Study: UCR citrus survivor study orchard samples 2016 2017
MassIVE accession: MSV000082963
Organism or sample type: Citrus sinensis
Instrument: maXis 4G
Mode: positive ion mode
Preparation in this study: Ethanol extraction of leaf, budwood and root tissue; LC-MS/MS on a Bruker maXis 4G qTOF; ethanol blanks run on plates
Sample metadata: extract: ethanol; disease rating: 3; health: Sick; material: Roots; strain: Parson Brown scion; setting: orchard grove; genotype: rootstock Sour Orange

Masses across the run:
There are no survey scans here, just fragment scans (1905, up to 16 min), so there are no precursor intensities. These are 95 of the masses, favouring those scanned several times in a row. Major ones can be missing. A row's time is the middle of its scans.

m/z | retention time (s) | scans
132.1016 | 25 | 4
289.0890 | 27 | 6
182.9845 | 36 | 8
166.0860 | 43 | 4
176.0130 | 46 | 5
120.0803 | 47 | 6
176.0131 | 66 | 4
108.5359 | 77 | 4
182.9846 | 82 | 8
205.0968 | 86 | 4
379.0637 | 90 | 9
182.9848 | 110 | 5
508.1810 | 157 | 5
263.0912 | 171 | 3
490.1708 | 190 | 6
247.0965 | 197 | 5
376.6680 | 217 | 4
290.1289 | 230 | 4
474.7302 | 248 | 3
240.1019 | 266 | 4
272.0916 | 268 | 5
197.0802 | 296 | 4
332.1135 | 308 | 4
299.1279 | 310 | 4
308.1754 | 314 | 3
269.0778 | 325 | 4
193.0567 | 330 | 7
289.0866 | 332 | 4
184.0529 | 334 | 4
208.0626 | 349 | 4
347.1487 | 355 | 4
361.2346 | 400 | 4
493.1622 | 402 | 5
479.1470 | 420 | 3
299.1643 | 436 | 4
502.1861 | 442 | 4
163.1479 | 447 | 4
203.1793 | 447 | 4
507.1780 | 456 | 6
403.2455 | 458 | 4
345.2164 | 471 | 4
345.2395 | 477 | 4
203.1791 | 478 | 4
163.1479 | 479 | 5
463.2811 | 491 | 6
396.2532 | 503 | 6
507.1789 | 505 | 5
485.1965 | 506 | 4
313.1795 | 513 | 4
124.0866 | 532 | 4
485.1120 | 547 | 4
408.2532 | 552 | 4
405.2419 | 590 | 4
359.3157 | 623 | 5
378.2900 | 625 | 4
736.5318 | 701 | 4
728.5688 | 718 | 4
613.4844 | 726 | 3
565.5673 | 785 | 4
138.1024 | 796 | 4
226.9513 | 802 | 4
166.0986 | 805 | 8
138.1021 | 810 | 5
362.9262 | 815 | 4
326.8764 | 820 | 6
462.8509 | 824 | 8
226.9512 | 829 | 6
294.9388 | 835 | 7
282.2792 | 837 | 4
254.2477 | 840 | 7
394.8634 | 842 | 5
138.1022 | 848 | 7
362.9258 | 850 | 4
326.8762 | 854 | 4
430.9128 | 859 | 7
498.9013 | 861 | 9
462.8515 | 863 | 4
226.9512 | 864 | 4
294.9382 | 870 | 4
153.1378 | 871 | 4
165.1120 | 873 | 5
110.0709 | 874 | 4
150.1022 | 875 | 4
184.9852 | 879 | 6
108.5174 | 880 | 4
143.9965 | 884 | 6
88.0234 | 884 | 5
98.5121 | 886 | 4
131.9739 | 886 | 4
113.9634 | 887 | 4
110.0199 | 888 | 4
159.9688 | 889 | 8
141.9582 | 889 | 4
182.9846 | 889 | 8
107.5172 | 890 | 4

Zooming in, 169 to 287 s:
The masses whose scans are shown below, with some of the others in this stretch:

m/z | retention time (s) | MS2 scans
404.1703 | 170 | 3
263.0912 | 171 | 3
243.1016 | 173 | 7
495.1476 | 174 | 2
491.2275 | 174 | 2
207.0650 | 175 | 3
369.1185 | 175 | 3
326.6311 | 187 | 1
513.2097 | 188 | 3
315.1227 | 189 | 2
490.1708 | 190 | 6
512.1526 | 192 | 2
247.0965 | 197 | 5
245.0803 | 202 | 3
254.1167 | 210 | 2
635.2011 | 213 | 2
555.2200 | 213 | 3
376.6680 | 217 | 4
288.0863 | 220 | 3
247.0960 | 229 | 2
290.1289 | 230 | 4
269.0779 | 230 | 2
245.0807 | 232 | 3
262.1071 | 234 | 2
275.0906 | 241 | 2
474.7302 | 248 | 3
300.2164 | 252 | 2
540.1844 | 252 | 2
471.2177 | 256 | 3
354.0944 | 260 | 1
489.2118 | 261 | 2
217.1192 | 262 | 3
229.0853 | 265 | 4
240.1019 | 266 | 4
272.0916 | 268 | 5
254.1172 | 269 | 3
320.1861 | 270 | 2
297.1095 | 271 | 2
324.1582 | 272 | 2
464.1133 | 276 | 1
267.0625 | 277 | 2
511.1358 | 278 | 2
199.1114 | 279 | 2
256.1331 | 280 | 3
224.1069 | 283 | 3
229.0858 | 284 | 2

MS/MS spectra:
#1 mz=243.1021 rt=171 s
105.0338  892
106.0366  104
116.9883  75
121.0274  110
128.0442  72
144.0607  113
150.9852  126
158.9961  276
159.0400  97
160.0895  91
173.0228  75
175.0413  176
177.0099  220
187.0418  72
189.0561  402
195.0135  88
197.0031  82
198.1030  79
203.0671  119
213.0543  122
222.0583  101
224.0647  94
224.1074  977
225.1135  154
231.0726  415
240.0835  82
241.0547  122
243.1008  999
Tentative composition C15H15O3+. A better scan would help confirm this. Much of the strong signal is not assigned to this ion.

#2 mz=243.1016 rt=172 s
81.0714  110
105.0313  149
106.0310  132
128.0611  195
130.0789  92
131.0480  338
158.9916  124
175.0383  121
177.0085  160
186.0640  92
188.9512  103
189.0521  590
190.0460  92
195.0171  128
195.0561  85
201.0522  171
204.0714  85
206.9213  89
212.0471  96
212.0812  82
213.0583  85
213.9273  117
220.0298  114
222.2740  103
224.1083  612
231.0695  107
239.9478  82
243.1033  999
Tentative composition C15H15O3+. Much of the strong signal is not assigned to this ion.

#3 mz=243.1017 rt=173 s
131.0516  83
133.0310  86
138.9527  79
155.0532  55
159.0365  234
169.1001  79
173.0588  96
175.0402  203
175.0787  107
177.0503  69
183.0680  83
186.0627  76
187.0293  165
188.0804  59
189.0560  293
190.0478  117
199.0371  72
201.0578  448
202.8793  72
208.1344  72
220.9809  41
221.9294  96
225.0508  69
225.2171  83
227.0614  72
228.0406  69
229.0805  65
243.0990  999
Tentative composition C15H15O3+.

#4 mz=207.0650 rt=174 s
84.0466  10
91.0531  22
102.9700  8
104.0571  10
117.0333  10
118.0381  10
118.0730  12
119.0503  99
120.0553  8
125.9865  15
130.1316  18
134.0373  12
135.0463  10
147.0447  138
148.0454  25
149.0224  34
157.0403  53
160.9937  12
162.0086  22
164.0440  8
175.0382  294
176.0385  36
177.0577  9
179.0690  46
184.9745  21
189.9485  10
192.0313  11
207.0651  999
Likely Sinapic acid, COc1cc(C=CC(=O)O)cc(OC)c1O (C11H12O5, [M+H-H2O]+). (p = 0.81). Class: Cinnamic acids and derivatives.
Candidates for C11H12O5 [M+H-H2O]+, with the chance of each: Sinapic acid, COc1cc(C=CC(=O)O)cc(OC)c1O: 81%; not listed: 19%
Assigned peaks: 91.0531 C7H7+ benzyl/tropylium; 119.0503 C8H7O+; 147.0447 C9H7O2+ coumaroyl acylium; 149.0224 C8H5O3+; 175.0382 C10H7O3+; 179.0690 C10H11O3+; 207.0651 C11H11O4+ (precursor)

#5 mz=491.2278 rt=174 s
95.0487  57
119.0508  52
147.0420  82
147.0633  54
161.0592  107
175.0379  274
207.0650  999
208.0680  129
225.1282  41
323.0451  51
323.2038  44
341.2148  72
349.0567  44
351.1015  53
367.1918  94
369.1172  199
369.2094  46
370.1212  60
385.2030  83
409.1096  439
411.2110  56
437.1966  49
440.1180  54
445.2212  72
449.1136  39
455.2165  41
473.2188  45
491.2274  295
Tentative composition C26H35O9+. (p = 0.81).
Assigned peaks: 95.0487 C6H7O+; 161.0592 C10H9O2+; 175.0379 C10H7O3+; 207.0650 C11H11O4+; 225.1282 C16H17O+; 349.0567 C16H13O9+; 367.1918 C23H27O4+; 369.1172 C17H21O9+; 385.2030 C23H29O5+; 437.1966 C26H29O6+; 445.2212 C25H33O7+; 473.2188 C26H33O8+; 491.2274 C26H35O9+ (precursor)

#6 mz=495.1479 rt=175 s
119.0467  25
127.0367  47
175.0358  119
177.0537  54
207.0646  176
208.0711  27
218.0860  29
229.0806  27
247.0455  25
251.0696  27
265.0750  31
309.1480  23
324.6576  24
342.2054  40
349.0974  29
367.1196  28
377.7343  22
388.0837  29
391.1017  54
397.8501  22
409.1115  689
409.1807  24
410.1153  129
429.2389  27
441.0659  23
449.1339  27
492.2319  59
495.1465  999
Tentative composition C21H28NaO12+. (p = 0.56).
Candidates for C21H28O12 [M+Na]+, with the chance of each: COc1cc(C=CC(=O)OCC2OC(OC(C)(C)C(=O)O)C(O)C(O)C2O)cc(OC)c1O: 20%; not listed: 80%
Assigned peaks: 127.0367 C4H8NaO3+; 175.0358 C8H8NaO3+; 177.0537 C10H9O3+; 207.0646 C11H11O4+; 495.1465 C21H28NaO12+ (precursor)

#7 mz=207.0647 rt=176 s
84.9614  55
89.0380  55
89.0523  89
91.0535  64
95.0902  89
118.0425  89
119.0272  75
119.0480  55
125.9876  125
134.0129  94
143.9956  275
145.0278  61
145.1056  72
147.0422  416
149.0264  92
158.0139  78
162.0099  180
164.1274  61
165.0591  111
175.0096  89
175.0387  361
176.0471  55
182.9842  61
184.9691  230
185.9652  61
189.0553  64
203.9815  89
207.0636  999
Ion formula C11H11O4+; adduct and structure open.

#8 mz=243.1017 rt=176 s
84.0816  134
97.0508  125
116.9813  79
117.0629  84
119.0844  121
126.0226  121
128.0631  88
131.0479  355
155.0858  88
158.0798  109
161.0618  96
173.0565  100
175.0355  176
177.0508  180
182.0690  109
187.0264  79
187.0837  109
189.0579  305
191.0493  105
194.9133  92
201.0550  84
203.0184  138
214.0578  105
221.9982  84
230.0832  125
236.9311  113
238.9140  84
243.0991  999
Neutral losses: C3H6 to 201.0550. Fragments with one fitting formula: 155.0858 C12H11+, 84.0816 C5H10N+.

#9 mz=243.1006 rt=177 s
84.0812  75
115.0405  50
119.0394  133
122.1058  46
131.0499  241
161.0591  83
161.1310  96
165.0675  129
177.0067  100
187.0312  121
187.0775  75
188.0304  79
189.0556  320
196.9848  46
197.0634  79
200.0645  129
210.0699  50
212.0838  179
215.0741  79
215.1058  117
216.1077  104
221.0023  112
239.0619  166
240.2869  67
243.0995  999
Neutral losses: CO to 215.1058. Fragments with one fitting formula: 84.0812 C5H10N+.

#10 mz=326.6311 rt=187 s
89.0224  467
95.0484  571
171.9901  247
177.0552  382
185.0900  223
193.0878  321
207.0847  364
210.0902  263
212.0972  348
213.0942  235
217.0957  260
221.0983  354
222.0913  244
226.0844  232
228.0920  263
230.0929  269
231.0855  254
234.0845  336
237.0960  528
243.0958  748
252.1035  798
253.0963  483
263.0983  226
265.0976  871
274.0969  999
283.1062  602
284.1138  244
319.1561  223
Fragments with one fitting formula: 89.0224 C3H5O3+.

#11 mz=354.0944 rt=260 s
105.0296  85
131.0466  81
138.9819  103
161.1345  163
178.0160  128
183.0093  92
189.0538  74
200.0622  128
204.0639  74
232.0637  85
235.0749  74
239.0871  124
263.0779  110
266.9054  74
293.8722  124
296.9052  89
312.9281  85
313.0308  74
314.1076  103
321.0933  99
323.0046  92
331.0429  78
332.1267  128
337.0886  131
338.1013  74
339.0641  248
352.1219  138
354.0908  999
Tentative composition C17H17NNaO6+. This ion alone may not settle the call.

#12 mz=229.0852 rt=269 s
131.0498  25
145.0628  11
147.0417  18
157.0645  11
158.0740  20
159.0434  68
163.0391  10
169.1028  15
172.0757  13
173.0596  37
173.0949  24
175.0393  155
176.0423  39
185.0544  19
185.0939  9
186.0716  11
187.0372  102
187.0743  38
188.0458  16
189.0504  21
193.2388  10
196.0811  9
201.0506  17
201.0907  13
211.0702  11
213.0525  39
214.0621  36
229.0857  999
Likely formula C14H12O3 ([M+H]+, ion C14H13O3+). (p = 0.95).
Candidates for C14H12O3 [M+H]+, with the chance of each: Seselin, CC1(C)C=Cc2c(ccc3ccc(=O)oc23)O1: 19%; Xanthyletin, CC1(C)C=Cc2cc3ccc(=O)oc3cc2O1: 11%; not listed: 70%
Assigned peaks: 131.0498 C9H7O+; 157.0645 C11H9O+; 159.0434 C10H7O2+; 163.0391 C9H7O3+; 173.0596 C11H9O2+; 173.0949 C12H13O+; 175.0393 C10H7O3+; 187.0372 C11H7O3+; 187.0743 C12H11O2+; 201.0907 C13H13O2+; 213.0525 C13H9O3+; 229.0857 C14H13O3+ (precursor)

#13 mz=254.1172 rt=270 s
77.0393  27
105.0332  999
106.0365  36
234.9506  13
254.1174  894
Ion formula C16H16NO2+; adduct and structure open. (p = 0.98).
Assigned peaks: 105.0332 C7H5O+; 254.1174 C16H16NO2+ (precursor)

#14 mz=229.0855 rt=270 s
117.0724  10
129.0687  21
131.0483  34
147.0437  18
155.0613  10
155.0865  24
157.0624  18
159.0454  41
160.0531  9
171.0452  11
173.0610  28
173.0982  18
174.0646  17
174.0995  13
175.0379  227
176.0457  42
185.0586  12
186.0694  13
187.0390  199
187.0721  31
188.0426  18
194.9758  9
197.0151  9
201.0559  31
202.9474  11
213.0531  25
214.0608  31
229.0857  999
Ion formula C14H13O3+; adduct and structure open. (p = 1.00).
Assigned peaks: 129.0687 C10H9+; 131.0483 C9H7O+; 147.0437 C9H7O2+; 155.0865 C12H11+; 171.0452 C11H7O2+; 173.0610 C11H9O2+; 175.0379 C10H7O3+; 185.0586 C12H9O2+; 187.0390 C11H7O3+; 201.0559 C12H9O3+; 213.0531 C13H9O3+; 229.0857 C14H13O3+ (precursor)

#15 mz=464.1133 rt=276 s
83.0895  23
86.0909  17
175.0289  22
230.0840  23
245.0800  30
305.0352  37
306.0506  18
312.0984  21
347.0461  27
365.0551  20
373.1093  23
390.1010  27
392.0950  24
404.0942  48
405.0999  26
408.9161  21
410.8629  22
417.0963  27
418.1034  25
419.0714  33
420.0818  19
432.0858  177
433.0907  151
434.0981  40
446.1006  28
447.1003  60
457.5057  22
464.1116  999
Neutral losses: H2O to 446.1006, CH4O to 432.0858, C2H4O2 to 404.0942.

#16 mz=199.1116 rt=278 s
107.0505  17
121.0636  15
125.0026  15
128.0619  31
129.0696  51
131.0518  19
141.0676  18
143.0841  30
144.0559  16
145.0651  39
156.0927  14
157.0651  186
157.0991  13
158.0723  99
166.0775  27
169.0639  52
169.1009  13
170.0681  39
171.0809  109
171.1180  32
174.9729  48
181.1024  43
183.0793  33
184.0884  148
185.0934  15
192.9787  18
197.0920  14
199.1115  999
Ion formula C14H15O+; adduct and structure open. (p = 1.00).
Assigned peaks: 121.0636 C8H9O+; 129.0696 C10H9+; 143.0841 C11H11+; 145.0651 C10H9O+; 157.0651 C11H9O+; 169.0639 C12H9O+; 169.1009 C13H13+; 171.0809 C12H11O+; 171.1180 C13H15+; 181.1024 C14H13+; 183.0793 C13H11O+; 199.1115 C14H15O+ (precursor)

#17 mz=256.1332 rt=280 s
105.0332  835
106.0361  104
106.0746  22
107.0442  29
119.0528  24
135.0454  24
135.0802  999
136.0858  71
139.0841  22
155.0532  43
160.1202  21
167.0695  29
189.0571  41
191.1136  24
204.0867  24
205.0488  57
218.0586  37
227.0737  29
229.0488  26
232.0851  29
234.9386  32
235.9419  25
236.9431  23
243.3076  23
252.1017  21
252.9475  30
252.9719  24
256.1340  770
Ion formula C16H18NO2+; adduct and structure open. (p = 1.00). Class: Benzene and substituted derivatives.
Assigned peaks: 105.0332 C7H5O+; 135.0802 C9H11O+; 256.1340 C16H18NO2+ (precursor)

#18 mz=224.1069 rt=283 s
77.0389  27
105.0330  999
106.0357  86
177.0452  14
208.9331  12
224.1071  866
Ion formula C15H14NO+; adduct and structure open. (p = 1.00).
Assigned peaks: 105.0330 C7H5O+; 224.1071 C15H14NO+ (precursor)

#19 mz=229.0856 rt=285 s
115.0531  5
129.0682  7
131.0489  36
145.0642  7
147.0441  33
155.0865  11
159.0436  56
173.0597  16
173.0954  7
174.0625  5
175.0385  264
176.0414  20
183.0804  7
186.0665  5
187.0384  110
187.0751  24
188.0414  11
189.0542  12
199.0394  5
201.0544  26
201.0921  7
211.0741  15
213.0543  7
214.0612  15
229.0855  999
Ion formula C14H13O3+; adduct and structure open. (p = 1.00).
Assigned peaks: 131.0489 C9H7O+; 147.0441 C9H7O2+; 159.0436 C10H7O2+; 173.0597 C11H9O2+; 175.0385 C10H7O3+; 187.0384 C11H7O3+; 187.0751 C12H11O2+; 189.0542 C11H9O3+; 201.0544 C12H9O3+; 211.0741 C14H11O2+; 229.0855 C14H13O3+ (precursor)

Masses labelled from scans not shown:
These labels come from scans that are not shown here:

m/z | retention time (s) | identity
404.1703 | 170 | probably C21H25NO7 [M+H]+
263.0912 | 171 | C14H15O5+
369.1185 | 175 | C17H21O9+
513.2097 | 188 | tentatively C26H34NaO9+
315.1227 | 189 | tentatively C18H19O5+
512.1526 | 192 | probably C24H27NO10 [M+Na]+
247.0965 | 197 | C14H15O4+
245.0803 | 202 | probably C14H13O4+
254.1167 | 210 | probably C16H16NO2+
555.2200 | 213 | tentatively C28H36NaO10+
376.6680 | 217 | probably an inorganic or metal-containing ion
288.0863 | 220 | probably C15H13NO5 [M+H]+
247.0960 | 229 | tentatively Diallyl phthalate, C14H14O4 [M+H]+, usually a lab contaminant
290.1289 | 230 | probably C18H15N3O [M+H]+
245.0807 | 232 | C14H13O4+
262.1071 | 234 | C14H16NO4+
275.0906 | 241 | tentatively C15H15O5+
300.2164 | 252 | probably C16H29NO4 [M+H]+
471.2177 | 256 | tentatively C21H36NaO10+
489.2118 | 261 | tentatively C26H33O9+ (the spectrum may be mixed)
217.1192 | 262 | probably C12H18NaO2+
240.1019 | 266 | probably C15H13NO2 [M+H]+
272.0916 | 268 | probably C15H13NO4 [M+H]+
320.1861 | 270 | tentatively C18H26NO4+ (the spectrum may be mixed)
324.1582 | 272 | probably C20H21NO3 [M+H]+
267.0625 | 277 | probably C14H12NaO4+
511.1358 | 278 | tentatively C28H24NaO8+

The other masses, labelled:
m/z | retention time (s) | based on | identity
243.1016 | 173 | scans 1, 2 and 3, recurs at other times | tentatively C15H15O3+ (the spectrum may be mixed) (perhaps background, or a peak's tail)
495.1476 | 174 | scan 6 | tentatively C21H28NaO12+
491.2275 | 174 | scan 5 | tentatively C26H35O9+
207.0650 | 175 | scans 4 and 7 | likely Sinapic acid, C11H12O5 [M+H-H2O]+
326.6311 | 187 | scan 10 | not assigned
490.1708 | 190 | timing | probably [M+H]+ of the molecule that gives 512.1526 (C24H27NO10)
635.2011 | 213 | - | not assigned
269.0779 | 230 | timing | probably [M+Na]+ of the molecule that gives 247.0960 (tentatively Diallyl phthalate), usually a lab contaminant
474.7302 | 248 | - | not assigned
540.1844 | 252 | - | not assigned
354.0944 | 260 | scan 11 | tentatively C17H17NNaO6+
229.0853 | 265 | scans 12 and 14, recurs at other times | probably C14H12O3 [M+H]+ (perhaps background, or a peak's tail)
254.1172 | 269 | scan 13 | C16H16NO2+
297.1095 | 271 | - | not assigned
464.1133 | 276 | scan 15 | not assigned
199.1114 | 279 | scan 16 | C14H15O+
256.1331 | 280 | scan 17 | C16H18NO2+
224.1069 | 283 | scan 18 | C15H14NO+
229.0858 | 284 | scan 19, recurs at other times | C14H13O3+ (perhaps background, or a peak's tail)

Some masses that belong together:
- At 192 s, 2 masses probably come from one molecule, C24H27NO10: 512.1526 [M+Na]+ and 490.1708 [M+H]+.
- At 229 s, 2 masses probably come from one molecule, tentatively Diallyl phthalate (C14H14O4), usually a lab contaminant: 247.0960 [M+H]+ and 269.0779 [M+Na]+.